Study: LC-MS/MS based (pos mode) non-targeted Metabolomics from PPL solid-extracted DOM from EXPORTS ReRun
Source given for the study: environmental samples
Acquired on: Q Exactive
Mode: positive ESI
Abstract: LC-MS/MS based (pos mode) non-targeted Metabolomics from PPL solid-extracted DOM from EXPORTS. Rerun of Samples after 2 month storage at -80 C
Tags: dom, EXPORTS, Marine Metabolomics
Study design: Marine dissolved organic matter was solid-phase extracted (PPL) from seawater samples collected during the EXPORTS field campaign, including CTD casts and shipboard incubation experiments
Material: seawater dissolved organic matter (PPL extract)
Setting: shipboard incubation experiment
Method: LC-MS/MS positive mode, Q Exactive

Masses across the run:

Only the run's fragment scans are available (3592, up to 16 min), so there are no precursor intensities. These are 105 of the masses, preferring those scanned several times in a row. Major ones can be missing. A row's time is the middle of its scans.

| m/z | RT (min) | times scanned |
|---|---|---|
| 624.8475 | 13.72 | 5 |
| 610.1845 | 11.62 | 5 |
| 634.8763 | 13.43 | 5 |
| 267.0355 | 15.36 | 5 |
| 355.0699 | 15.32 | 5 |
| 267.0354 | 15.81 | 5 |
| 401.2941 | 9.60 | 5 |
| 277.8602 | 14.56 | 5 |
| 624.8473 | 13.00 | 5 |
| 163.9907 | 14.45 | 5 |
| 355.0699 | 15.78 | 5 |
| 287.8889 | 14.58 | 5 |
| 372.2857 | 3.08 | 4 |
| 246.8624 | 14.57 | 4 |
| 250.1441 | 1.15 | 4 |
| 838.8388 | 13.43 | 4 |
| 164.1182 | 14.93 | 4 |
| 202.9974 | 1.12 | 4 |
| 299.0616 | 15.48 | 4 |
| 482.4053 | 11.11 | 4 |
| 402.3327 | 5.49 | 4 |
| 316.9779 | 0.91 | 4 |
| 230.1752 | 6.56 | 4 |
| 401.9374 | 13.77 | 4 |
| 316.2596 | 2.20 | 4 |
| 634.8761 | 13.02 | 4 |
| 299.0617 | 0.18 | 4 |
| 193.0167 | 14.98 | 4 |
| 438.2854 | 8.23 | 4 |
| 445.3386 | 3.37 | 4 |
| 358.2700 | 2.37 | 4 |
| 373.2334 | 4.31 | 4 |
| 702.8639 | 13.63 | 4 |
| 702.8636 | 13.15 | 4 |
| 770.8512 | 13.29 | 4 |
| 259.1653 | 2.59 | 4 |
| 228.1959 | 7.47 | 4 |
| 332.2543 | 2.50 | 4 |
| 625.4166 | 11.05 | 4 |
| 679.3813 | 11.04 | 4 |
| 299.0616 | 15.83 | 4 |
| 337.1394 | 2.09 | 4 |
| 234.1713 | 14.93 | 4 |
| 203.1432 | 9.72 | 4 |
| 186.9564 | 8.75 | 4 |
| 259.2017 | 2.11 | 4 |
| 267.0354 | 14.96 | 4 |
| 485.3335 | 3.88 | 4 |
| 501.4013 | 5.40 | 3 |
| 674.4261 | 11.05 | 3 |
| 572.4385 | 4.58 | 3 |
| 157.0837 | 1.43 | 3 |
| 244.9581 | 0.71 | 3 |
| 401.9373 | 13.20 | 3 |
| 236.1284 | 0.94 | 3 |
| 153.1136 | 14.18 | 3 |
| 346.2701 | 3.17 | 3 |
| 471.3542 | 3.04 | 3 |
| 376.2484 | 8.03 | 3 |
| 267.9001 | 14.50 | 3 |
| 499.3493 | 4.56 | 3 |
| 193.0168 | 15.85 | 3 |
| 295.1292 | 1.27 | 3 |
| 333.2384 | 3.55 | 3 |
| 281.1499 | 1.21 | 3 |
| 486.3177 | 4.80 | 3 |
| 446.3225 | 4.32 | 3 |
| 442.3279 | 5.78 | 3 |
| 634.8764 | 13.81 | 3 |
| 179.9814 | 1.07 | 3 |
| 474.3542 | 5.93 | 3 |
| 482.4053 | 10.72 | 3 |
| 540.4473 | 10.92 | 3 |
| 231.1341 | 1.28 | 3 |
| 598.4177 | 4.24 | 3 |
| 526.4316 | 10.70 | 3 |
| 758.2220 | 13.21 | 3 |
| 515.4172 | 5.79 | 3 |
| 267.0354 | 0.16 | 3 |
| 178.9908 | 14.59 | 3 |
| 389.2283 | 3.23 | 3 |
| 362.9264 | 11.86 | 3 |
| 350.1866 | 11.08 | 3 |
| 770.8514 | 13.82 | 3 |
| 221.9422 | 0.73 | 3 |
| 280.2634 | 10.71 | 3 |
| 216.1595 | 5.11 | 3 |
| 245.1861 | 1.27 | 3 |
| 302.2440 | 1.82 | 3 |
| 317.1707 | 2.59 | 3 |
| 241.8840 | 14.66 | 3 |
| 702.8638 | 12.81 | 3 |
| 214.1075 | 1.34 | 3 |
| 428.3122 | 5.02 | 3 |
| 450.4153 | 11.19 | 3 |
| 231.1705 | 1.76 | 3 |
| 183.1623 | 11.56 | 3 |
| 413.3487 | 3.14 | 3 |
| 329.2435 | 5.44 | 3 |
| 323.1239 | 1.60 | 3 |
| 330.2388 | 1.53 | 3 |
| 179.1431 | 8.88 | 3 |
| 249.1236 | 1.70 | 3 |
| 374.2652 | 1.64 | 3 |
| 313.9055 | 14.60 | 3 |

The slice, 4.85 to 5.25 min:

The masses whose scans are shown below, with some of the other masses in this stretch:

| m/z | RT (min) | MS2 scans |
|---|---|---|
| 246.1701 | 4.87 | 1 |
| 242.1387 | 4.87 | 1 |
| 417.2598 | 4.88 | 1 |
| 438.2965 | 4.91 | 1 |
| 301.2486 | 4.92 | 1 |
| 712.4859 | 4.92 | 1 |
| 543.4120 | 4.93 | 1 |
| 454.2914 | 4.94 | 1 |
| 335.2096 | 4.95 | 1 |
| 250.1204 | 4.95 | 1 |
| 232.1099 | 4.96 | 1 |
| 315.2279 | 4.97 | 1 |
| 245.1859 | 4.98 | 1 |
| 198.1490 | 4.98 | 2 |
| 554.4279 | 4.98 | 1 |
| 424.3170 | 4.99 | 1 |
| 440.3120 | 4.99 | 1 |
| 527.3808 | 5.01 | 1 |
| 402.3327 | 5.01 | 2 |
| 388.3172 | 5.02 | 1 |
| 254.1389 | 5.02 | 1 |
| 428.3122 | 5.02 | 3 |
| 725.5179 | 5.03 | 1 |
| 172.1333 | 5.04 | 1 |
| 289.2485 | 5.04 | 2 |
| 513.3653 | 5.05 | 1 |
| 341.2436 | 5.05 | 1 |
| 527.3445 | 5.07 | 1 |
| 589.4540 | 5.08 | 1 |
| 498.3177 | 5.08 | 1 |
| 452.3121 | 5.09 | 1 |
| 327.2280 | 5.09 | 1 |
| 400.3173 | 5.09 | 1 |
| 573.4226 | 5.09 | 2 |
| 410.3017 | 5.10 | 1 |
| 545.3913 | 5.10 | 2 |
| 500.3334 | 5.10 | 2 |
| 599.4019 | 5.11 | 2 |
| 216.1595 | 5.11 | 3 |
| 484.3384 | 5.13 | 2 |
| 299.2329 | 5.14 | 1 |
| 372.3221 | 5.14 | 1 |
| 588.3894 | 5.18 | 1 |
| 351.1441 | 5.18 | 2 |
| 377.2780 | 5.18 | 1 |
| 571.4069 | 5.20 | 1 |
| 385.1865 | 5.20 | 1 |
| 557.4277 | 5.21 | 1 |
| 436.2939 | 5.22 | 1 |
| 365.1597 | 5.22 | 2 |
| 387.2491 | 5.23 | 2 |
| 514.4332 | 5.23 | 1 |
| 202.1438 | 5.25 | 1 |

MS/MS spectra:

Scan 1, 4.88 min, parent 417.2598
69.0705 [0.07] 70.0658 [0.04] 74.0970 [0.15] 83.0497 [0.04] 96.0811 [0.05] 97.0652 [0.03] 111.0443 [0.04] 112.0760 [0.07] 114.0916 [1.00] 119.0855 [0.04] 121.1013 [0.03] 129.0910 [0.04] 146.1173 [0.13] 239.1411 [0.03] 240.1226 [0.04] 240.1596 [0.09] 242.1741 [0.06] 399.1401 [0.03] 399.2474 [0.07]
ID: Likely formula C20H36N2O7 ([M+H]+, ion C20H37N2O7+).
Fragment ions: 240.1596: C13H22NO3+ (loss of C7H15NO4) | 146.1173: C7H16NO2+ | 129.0910: C7H13O2+ | 114.0916: C6H12NO+ | 112.0760: C6H10NO+ | 96.0811: C6H10N+ | 83.0497: C5H7O+ | 74.0970: C4H12N+ | 69.0705: C5H9+

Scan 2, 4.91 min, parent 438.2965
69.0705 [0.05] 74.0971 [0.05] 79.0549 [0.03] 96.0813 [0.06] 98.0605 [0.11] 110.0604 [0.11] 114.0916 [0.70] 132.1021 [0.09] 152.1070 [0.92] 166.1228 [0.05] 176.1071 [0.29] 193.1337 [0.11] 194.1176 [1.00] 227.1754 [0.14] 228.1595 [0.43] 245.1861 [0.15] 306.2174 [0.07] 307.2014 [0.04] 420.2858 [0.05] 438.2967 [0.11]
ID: Composition C23H40N3O5+; not identified further.
Fragment ions: 438.2967: C23H40N3O5+ (precursor) | 420.2858: C23H38N3O4+ (loss of H2O) | 307.2014: C17H27N2O3+ (loss of C6H13NO2) | 306.2174: C17H28N3O2+ (loss of C6H12O3) | 245.1861: C12H25N2O3+ (loss of C11H15NO2) | 228.1595: C12H22NO3+ | 227.1754: C12H23N2O2+ | 194.1176: C11H16NO2+ | 193.1337: C11H17N2O+ | 176.1071: C11H14NO+ | 166.1228: C10H16NO+ | 152.1070: C9H14NO+ | 132.1021: C6H14NO2+ | 114.0916: C6H12NO+ | 110.0604: C6H8NO+ | 98.0605: C5H8NO+ | 96.0813: C6H10N+ | 74.0971: C4H12N+ | 69.0705: C5H9+

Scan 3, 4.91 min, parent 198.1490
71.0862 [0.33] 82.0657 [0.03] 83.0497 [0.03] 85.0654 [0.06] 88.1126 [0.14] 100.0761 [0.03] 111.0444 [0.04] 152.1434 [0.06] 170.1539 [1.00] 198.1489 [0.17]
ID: Composition C11H20NO2+; not identified further.
Fragment ions: 198.1489: C11H20NO2+ (precursor) | 170.1539: C10H20NO+ (loss of CO) | 152.1434: C10H18N+ (loss of CH2O2) | 88.1126: C5H14N+ (loss of C6H6O2) | 85.0654: C5H9O+ (loss of C6H11NO) | 71.0862: C5H11+ (loss of C6H9NO2)

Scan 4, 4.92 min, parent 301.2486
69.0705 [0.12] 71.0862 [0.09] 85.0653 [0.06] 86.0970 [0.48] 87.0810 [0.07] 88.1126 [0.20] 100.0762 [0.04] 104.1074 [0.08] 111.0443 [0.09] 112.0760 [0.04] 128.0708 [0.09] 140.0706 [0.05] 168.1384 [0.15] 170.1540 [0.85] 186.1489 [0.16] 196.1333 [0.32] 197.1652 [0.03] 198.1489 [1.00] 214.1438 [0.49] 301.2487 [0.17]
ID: Composition C16H33N2O3+; not identified further. Likely class: Fatty Acyls.
Fragment ions: 301.2487: C16H33N2O3+ (precursor) | 214.1438: C11H20NO3+ (loss of C5H13N) | 198.1489: C11H20NO2+ (loss of C5H13NO) | 186.1489: C10H20NO2+ (loss of C6H13NO) | 170.1540: C10H20NO+ (loss of C6H13NO2) | 168.1384: C10H18NO+ (loss of C6H15NO2) | 140.0706: C7H10NO2+ | 128.0708: C6H10NO2+ (loss of C10H23NO) | 111.0443: C6H7O2+ | 104.1074: C5H14NO+ (loss of C11H19NO2) | 100.0762: C5H10NO+ | 88.1126: C5H14N+ | 87.0810: C5H11O+ | 86.0970: C5H12N+ | 85.0653: C5H9O+ | 71.0862: C5H11+ | 69.0705: C5H9+

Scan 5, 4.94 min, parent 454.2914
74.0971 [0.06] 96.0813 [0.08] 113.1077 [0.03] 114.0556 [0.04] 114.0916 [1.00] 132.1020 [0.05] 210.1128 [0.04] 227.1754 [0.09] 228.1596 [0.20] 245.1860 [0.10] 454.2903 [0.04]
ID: Ion formula probably C23H40N3O6+.
Fragment ions: 454.2903: C23H40N3O6+ (precursor) | 245.1860: C12H25N2O3+ | 228.1596: C12H22NO3+ | 227.1754: C12H23N2O2+ | 210.1128: C11H16NO3+ | 132.1020: C6H14NO2+ | 114.0916: C6H12NO+ | 96.0813: C6H10N+ | 74.0971: C4H12N+

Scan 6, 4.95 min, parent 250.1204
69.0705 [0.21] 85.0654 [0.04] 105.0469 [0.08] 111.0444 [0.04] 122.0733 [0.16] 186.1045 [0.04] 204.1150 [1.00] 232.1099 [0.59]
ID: Likely formula C11H20ClNO3 ([M+H]+, ion C11H21ClNO3+). Likely class: Fatty Acyls.
Structure candidates for C11H20ClNO3 [M+H]+, most likely first: O=C(O)CCCCC(=O)NCCCCCCl (in silico) 0.21 | other 0.79
Fragment ions: 232.1099: C11H19ClNO2+ (loss of H2O) | 204.1150: C10H19ClNO+ (loss of CH2O2) | 122.0733: C5H13ClN+ (loss of C6H8O3) | 105.0469: C5H10Cl+ (loss of C6H11NO3) | 85.0654: C5H9O+ (loss of C6H12ClNO2) | 69.0705: C5H9+ (loss of C6H12ClNO3)

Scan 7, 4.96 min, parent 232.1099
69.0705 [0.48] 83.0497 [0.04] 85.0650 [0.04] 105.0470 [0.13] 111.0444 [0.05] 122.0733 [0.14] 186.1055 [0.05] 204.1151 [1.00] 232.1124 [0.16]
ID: Elutes with scan 6, and the two masses fit one molecule, C11H20ClNO3, as [M+H]+ there and [M+H-H2O]+ here. The ion is then C11H19ClNO2+.
Fragment ions: 232.1124: C11H19ClNO2+ (precursor) | 204.1151: C10H19ClNO+ (loss of CO) | 186.1055: C10H17ClN+ (loss of CH2O2) | 122.0733: C5H13ClN+ (loss of C6H6O2) | 111.0444: C6H7O2+ (loss of C5H12ClN) | 105.0470: C5H10Cl+ (loss of C6H9NO2) | 85.0650: C5H9O+ (loss of C6H10ClNO) | 69.0705: C5H9+ (loss of C6H10ClNO2)

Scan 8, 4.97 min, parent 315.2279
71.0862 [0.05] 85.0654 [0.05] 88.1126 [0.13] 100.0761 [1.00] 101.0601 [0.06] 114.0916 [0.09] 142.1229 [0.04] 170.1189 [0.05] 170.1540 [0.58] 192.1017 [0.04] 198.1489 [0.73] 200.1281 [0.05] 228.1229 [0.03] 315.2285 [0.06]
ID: Composition C16H31N2O4+; not identified further.
Fragment ions: 315.2285: C16H31N2O4+ (precursor) | 200.1281: C10H18NO3+ (loss of C6H13NO) | 198.1489: C11H20NO2+ (loss of C5H11NO2) | 170.1540: C10H20NO+ (loss of C6H11NO3) | 170.1189: C9H16NO2+ (loss of C7H15NO2) | 142.1229: C8H16NO+ (loss of C8H15NO3) | 114.0916: C6H12NO+ | 101.0601: C5H9O2+ | 100.0761: C5H10NO+ | 88.1126: C5H14N+ | 85.0654: C5H9O+ | 71.0862: C5H11+

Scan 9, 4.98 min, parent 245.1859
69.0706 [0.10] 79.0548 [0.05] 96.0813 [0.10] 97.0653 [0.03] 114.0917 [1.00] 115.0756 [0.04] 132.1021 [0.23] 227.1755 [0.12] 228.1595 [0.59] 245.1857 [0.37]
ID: Composition C12H25N2O3+; not identified further. Likely class: Fatty Acyls.
Fragment ions: 245.1857: C12H25N2O3+ (precursor) | 228.1595: C12H22NO3+ (loss of NH3) | 227.1755: C12H23N2O2+ (loss of H2O) | 132.1021: C6H14NO2+ (loss of C6H11NO) | 115.0756: C6H11O2+ (loss of C6H14N2O) | 114.0917: C6H12NO+ (loss of C6H13NO2) | 96.0813: C6H10N+ (loss of C6H15NO3) | 79.0548: C6H7+ | 69.0706: C5H9+ (loss of C7H16N2O3)

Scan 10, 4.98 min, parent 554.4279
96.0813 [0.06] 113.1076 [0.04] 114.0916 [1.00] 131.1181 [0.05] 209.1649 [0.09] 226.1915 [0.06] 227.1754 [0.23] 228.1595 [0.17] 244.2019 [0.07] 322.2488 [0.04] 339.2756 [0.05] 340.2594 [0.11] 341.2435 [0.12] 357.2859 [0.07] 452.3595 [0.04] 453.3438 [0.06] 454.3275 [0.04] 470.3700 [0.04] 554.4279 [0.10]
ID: Likely formula C29H55N5O5 ([M+H]+, ion C29H56N5O5+).
Fragment ions: 554.4279: C29H56N5O5+ (precursor) | 454.3275: C24H44N3O5+ (loss of C5H12N2) | 453.3438: C24H45N4O4+ (loss of C5H11NO) | 452.3595: C24H46N5O3+ (loss of C5H10O2) | 357.2859: C18H37N4O3+ (loss of C11H19NO2) | 341.2435: C18H33N2O4+ | 340.2594: C18H34N3O3+ | 339.2756: C18H35N4O2+ | 322.2488: C18H32N3O2+ | 244.2019: C12H26N3O2+ | 228.1595: C12H22NO3+ | 227.1754: C12H23N2O2+ | 226.1915: C12H24N3O+ | 209.1649: C12H21N2O+ | 131.1181: C6H15N2O+ | 114.0916: C6H12NO+ | 96.0813: C6H10N+

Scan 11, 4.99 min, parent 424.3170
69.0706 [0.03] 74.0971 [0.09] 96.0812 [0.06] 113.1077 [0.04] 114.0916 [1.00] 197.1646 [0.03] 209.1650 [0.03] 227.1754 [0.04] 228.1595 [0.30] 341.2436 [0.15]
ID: C23H42N3O4+ fits the precursor's mass; [M+H]+ of C23H41N3O4. Structure not assigned.
Fragment ions: 341.2436: C18H33N2O4+ (loss of C5H9N) | 228.1595: C12H22NO3+ (loss of C11H20N2O) | 227.1754: C12H23N2O2+ (loss of C11H19NO2) | 114.0916: C6H12NO+ | 96.0812: C6H10N+ | 74.0971: C4H12N+

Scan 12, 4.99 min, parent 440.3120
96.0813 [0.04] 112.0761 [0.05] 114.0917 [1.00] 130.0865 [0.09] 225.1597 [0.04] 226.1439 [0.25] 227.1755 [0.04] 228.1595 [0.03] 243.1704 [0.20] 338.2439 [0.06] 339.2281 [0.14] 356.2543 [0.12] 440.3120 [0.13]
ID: Composition C23H42N3O5+; not identified further.
Fragment ions: 440.3120: C23H42N3O5+ (precursor) | 356.2543: C18H34N3O4+ (loss of C5H8O) | 339.2281: C18H31N2O4+ (loss of C5H11NO) | 338.2439: C18H32N3O3+ (loss of C5H10O2) | 243.1704: C12H23N2O3+ (loss of C11H19NO2) | 226.1439: C12H20NO3+ | 225.1597: C12H21N2O2+ | 130.0865: C6H12NO2+ | 114.0917: C6H12NO+ | 112.0761: C6H10NO+ | 96.0813: C6H10N+

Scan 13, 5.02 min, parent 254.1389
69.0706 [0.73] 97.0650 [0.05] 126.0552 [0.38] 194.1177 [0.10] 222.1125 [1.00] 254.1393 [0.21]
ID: Ion formula probably C13H20NO4+.
Fragment ions: 254.1393: C13H20NO4+ (precursor) | 222.1125: C12H16NO3+ (loss of CH4O) | 194.1177: C11H16NO2+ (loss of C2H4O2) | 126.0552: C6H8NO2+ (loss of C7H12O2) | 97.0650: C6H9O+ (loss of C7H11NO3) | 69.0706: C5H9+ (loss of C8H11NO4)

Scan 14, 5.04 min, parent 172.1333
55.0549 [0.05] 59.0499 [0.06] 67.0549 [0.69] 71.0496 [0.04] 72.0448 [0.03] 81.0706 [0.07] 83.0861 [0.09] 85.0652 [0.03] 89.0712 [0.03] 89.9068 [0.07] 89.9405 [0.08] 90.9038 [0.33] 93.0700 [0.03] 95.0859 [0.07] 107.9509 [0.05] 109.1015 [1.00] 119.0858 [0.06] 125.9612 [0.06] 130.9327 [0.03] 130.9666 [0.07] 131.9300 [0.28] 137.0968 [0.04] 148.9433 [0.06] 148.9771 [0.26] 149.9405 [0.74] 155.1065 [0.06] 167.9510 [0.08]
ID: Likely formula C9H14O2 ([M+NH4]+, ion C9H18NO2+).
Fragment ions: 155.1065: C9H15O2+ (loss of NH3) | 137.0968: C9H13O+ (loss of H2O + NH3) | 119.0858: C9H11+ (loss of 2 H2O + NH3) | 109.1015: C8H13+ (loss of CH5NO2) | 95.0859: C7H11+ (loss of C2H7NO2) | 83.0861: C6H11+ (loss of C3H7NO2) | 81.0706: C6H9+ (loss of C3H9NO2) | 67.0549: C5H7+ (loss of C4H11NO2) | 59.0499: C3H7O+ (loss of C6H11NO) | 55.0549: C4H7+ (loss of C5H11NO2)

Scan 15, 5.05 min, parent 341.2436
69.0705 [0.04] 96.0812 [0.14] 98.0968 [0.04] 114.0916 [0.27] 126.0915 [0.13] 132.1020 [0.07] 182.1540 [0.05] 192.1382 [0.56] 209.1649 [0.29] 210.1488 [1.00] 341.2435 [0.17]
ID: Composition C18H33N2O4+; not identified further.
Fragment ions: 341.2435: C18H33N2O4+ (precursor) | 210.1488: C12H20NO2+ (loss of C6H13NO2) | 209.1649: C12H21N2O+ (loss of C6H12O3) | 192.1382: C12H18NO+ (loss of C6H15NO3) | 182.1540: C11H20NO+ (loss of C7H13NO3) | 132.1020: C6H14NO2+ | 126.0915: C7H12NO+ | 114.0916: C6H12NO+ | 98.0968: C6H12N+ | 96.0812: C6H10N+ | 69.0705: C5H9+

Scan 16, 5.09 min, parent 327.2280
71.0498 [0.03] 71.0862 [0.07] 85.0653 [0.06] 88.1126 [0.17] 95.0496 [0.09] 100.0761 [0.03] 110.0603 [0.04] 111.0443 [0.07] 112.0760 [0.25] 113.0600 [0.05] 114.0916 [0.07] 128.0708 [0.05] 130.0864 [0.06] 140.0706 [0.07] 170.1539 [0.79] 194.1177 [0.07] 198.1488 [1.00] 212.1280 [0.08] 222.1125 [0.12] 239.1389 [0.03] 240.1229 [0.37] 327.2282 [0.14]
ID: Composition C17H31N2O4+; not identified further.
Fragment ions: 327.2282: C17H31N2O4+ (precursor) | 240.1229: C12H18NO4+ (loss of C5H13N) | 212.1280: C11H18NO3+ (loss of C6H13NO) | 198.1488: C11H20NO2+ (loss of C6H11NO2) | 194.1177: C11H16NO2+ (loss of C6H15NO2) | 170.1539: C10H20NO+ (loss of C7H11NO3) | 140.0706: C7H10NO2+ (loss of C10H21NO2) | 130.0864: C6H12NO2+ (loss of C11H19NO2) | 128.0708: C6H10NO2+ (loss of C11H21NO2) | 114.0916: C6H12NO+ | 113.0600: C6H9O2+ | 112.0760: C6H10NO+ | 111.0443: C6H7O2+ | 95.0496: C6H7O+ | 88.1126: C5H14N+ | 85.0653: C5H9O+ | 71.0862: C5H11+

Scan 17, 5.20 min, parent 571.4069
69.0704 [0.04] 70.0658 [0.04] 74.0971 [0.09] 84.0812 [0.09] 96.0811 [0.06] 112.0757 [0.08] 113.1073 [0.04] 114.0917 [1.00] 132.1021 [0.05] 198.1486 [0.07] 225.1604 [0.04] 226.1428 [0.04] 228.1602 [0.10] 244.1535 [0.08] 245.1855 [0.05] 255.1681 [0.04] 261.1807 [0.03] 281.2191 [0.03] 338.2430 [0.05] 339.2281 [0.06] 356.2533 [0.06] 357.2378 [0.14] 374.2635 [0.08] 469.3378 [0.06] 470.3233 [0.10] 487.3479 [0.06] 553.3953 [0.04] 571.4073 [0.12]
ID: Ion formula probably C29H55N4O7+.
Fragment ions: 571.4073: C29H55N4O7+ (precursor) | 470.3233: C24H44N3O6+ (loss of C5H11NO) | 339.2281: C18H31N2O4+ | 228.1602: C12H22NO3+ | 225.1604: C12H21N2O2+ | 198.1486: C11H20NO2+ | 132.1021: C6H14NO2+ | 114.0917: C6H12NO+ | 112.0757: C6H10NO+ | 96.0811: C6H10N+ | 84.0812: C5H10N+ | 74.0971: C4H12N+ | 70.0658: C4H8N+ | 69.0704: C5H9+

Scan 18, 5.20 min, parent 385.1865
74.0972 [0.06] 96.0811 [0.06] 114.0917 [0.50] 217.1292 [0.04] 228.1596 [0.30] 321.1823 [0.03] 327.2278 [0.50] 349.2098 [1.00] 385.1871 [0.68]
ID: Ion formula probably C17H31ClN2NaO4+.
Fragment ions: 385.1871: C17H31ClN2NaO4+ (precursor) | 349.2098: C17H30N2NaO4+ (loss of HCl) | 327.2278: C17H31N2O4+ (loss of ClNa) | 228.1596: C12H22NO3+ (loss of C5H9ClNNaO) | 114.0917: C6H12NO+ | 96.0811: C6H10N+ | 74.0972: C4H12N+

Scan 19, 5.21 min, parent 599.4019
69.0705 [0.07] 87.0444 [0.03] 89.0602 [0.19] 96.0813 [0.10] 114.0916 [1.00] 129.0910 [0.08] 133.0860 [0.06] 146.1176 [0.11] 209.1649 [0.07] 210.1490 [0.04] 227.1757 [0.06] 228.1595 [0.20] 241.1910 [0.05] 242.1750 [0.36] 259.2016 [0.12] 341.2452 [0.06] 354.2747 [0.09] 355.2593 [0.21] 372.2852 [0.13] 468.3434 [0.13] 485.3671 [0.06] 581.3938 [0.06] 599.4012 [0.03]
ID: Likely formula C30H54N4O8 ([M+H]+, ion C30H55N4O8+). Likely class: Fatty Acyls.
Structure candidates for C30H54N4O8 [M+H]+, most likely first: COC(=O)CCCCCNC(=O)CCCCCNC(=O)CCCCCNC(=O)CCCCCNC(=O)CCCC(=O)O (in silico) 0.10 | other 0.90
Fragment ions: 599.4012: C30H55N4O8+ (precursor) | 581.3938: C30H53N4O7+ (loss of H2O) | 468.3434: C25H46N3O5+ (loss of C5H9NO3) | 355.2593: C19H35N2O4+ | 341.2452: C18H33N2O4+ | 259.2016: C13H27N2O3+ | 242.1750: C13H24NO3+ | 241.1910: C13H25N2O2+ | 228.1595: C12H22NO3+ | 227.1757: C12H23N2O2+ | 209.1649: C12H21N2O+ | 146.1176: C7H16NO2+ | 129.0910: C7H13O2+ | 114.0916: C6H12NO+ | 96.0813: C6H10N+ | 69.0705: C5H9+

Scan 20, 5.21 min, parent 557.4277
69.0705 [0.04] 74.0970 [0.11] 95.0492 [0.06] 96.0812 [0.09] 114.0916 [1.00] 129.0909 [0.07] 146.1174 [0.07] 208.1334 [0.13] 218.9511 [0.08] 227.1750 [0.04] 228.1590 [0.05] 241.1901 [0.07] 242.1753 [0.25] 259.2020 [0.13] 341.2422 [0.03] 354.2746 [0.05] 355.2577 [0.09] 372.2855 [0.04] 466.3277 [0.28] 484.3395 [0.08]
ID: Small ions: 129.0909 C7H13O2+, 114.0916 C6H12NO+, 96.0812 C6H10N+, 95.0492 C6H7O+, 74.0970 C4H12N+. No formula scored well. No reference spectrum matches.

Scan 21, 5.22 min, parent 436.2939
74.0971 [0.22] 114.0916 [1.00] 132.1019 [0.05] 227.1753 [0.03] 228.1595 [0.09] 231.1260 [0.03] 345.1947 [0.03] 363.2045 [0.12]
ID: Small ions: 114.0916 C6H12NO+, 74.0971 C4H12N+. No formula scored well. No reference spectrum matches.

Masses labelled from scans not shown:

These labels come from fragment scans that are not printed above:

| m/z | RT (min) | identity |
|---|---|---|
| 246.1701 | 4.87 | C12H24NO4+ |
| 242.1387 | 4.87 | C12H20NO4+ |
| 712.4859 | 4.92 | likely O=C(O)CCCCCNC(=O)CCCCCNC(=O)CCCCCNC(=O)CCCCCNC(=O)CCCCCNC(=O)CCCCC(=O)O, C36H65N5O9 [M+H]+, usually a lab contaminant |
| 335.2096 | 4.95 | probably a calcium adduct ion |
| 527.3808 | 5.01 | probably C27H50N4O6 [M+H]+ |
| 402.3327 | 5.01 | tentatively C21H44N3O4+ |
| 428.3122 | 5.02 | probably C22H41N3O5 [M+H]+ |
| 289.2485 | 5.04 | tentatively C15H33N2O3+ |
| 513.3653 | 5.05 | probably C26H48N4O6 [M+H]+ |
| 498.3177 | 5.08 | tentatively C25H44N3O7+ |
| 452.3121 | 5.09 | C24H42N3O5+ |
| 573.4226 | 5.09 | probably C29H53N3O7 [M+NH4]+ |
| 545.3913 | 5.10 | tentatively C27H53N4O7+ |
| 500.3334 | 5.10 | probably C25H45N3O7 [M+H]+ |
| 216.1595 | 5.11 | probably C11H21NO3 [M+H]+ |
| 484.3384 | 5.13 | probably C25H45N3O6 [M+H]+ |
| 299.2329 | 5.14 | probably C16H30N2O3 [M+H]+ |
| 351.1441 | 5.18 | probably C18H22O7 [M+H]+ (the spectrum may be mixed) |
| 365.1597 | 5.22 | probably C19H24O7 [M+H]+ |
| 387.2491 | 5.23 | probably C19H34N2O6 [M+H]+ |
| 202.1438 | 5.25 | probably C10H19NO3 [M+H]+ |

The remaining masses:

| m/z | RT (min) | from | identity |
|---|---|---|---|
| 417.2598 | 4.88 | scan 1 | probably C20H36N2O7 [M+H]+ |
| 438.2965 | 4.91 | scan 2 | C23H40N3O5+ |
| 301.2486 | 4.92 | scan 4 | C16H33N2O3+ |
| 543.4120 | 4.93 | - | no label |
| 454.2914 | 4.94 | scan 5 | tentatively C23H40N3O6+ |
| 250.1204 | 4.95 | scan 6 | probably C11H20ClNO3 [M+H]+ |
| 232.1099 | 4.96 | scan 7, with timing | probably [M+H-H2O]+ of the molecule that gives 250.1204 (C11H20ClNO3) |
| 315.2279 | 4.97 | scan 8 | C16H31N2O4+ |
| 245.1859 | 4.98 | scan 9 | C12H25N2O3+ |
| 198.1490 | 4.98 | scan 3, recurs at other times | C11H20NO2+ (perhaps background, or a peak's tail) |
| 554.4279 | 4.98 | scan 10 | probably C29H55N5O5 [M+H]+ |
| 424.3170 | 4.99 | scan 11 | probably C23H41N3O4 [M+H]+ |
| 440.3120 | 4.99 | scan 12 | C23H42N3O5+ |
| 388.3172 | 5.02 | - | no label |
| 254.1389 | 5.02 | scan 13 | tentatively C13H20NO4+ |
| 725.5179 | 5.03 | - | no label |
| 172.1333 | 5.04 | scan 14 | probably C9H14O2 [M+NH4]+ |
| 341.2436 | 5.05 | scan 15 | C18H33N2O4+ |
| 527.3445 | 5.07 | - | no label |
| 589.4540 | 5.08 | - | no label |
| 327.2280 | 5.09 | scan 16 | C17H31N2O4+ |
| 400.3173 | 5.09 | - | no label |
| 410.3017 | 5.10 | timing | probably [M+H-H2O]+ of the molecule that gives 428.3122 (C22H41N3O5) |
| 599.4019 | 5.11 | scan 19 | probably C30H54N4O8 [M+H]+ |
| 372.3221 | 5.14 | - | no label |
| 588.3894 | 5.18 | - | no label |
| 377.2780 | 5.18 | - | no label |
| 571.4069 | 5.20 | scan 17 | tentatively C29H55N4O7+ |
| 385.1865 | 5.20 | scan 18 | tentatively C17H31ClN2NaO4+ |
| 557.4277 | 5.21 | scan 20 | no label |
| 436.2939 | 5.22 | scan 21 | no label |
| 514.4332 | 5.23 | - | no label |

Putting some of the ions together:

- At 4.95 min, 2 masses probably come from one molecule, C11H20ClNO3: 250.1204 [M+H]+ and 232.1099 [M+H-H2O]+.
- At 5.02 min, 2 masses probably come from one molecule, C22H41N3O5: 428.3122 [M+H]+ and 410.3017 [M+H-H2O]+.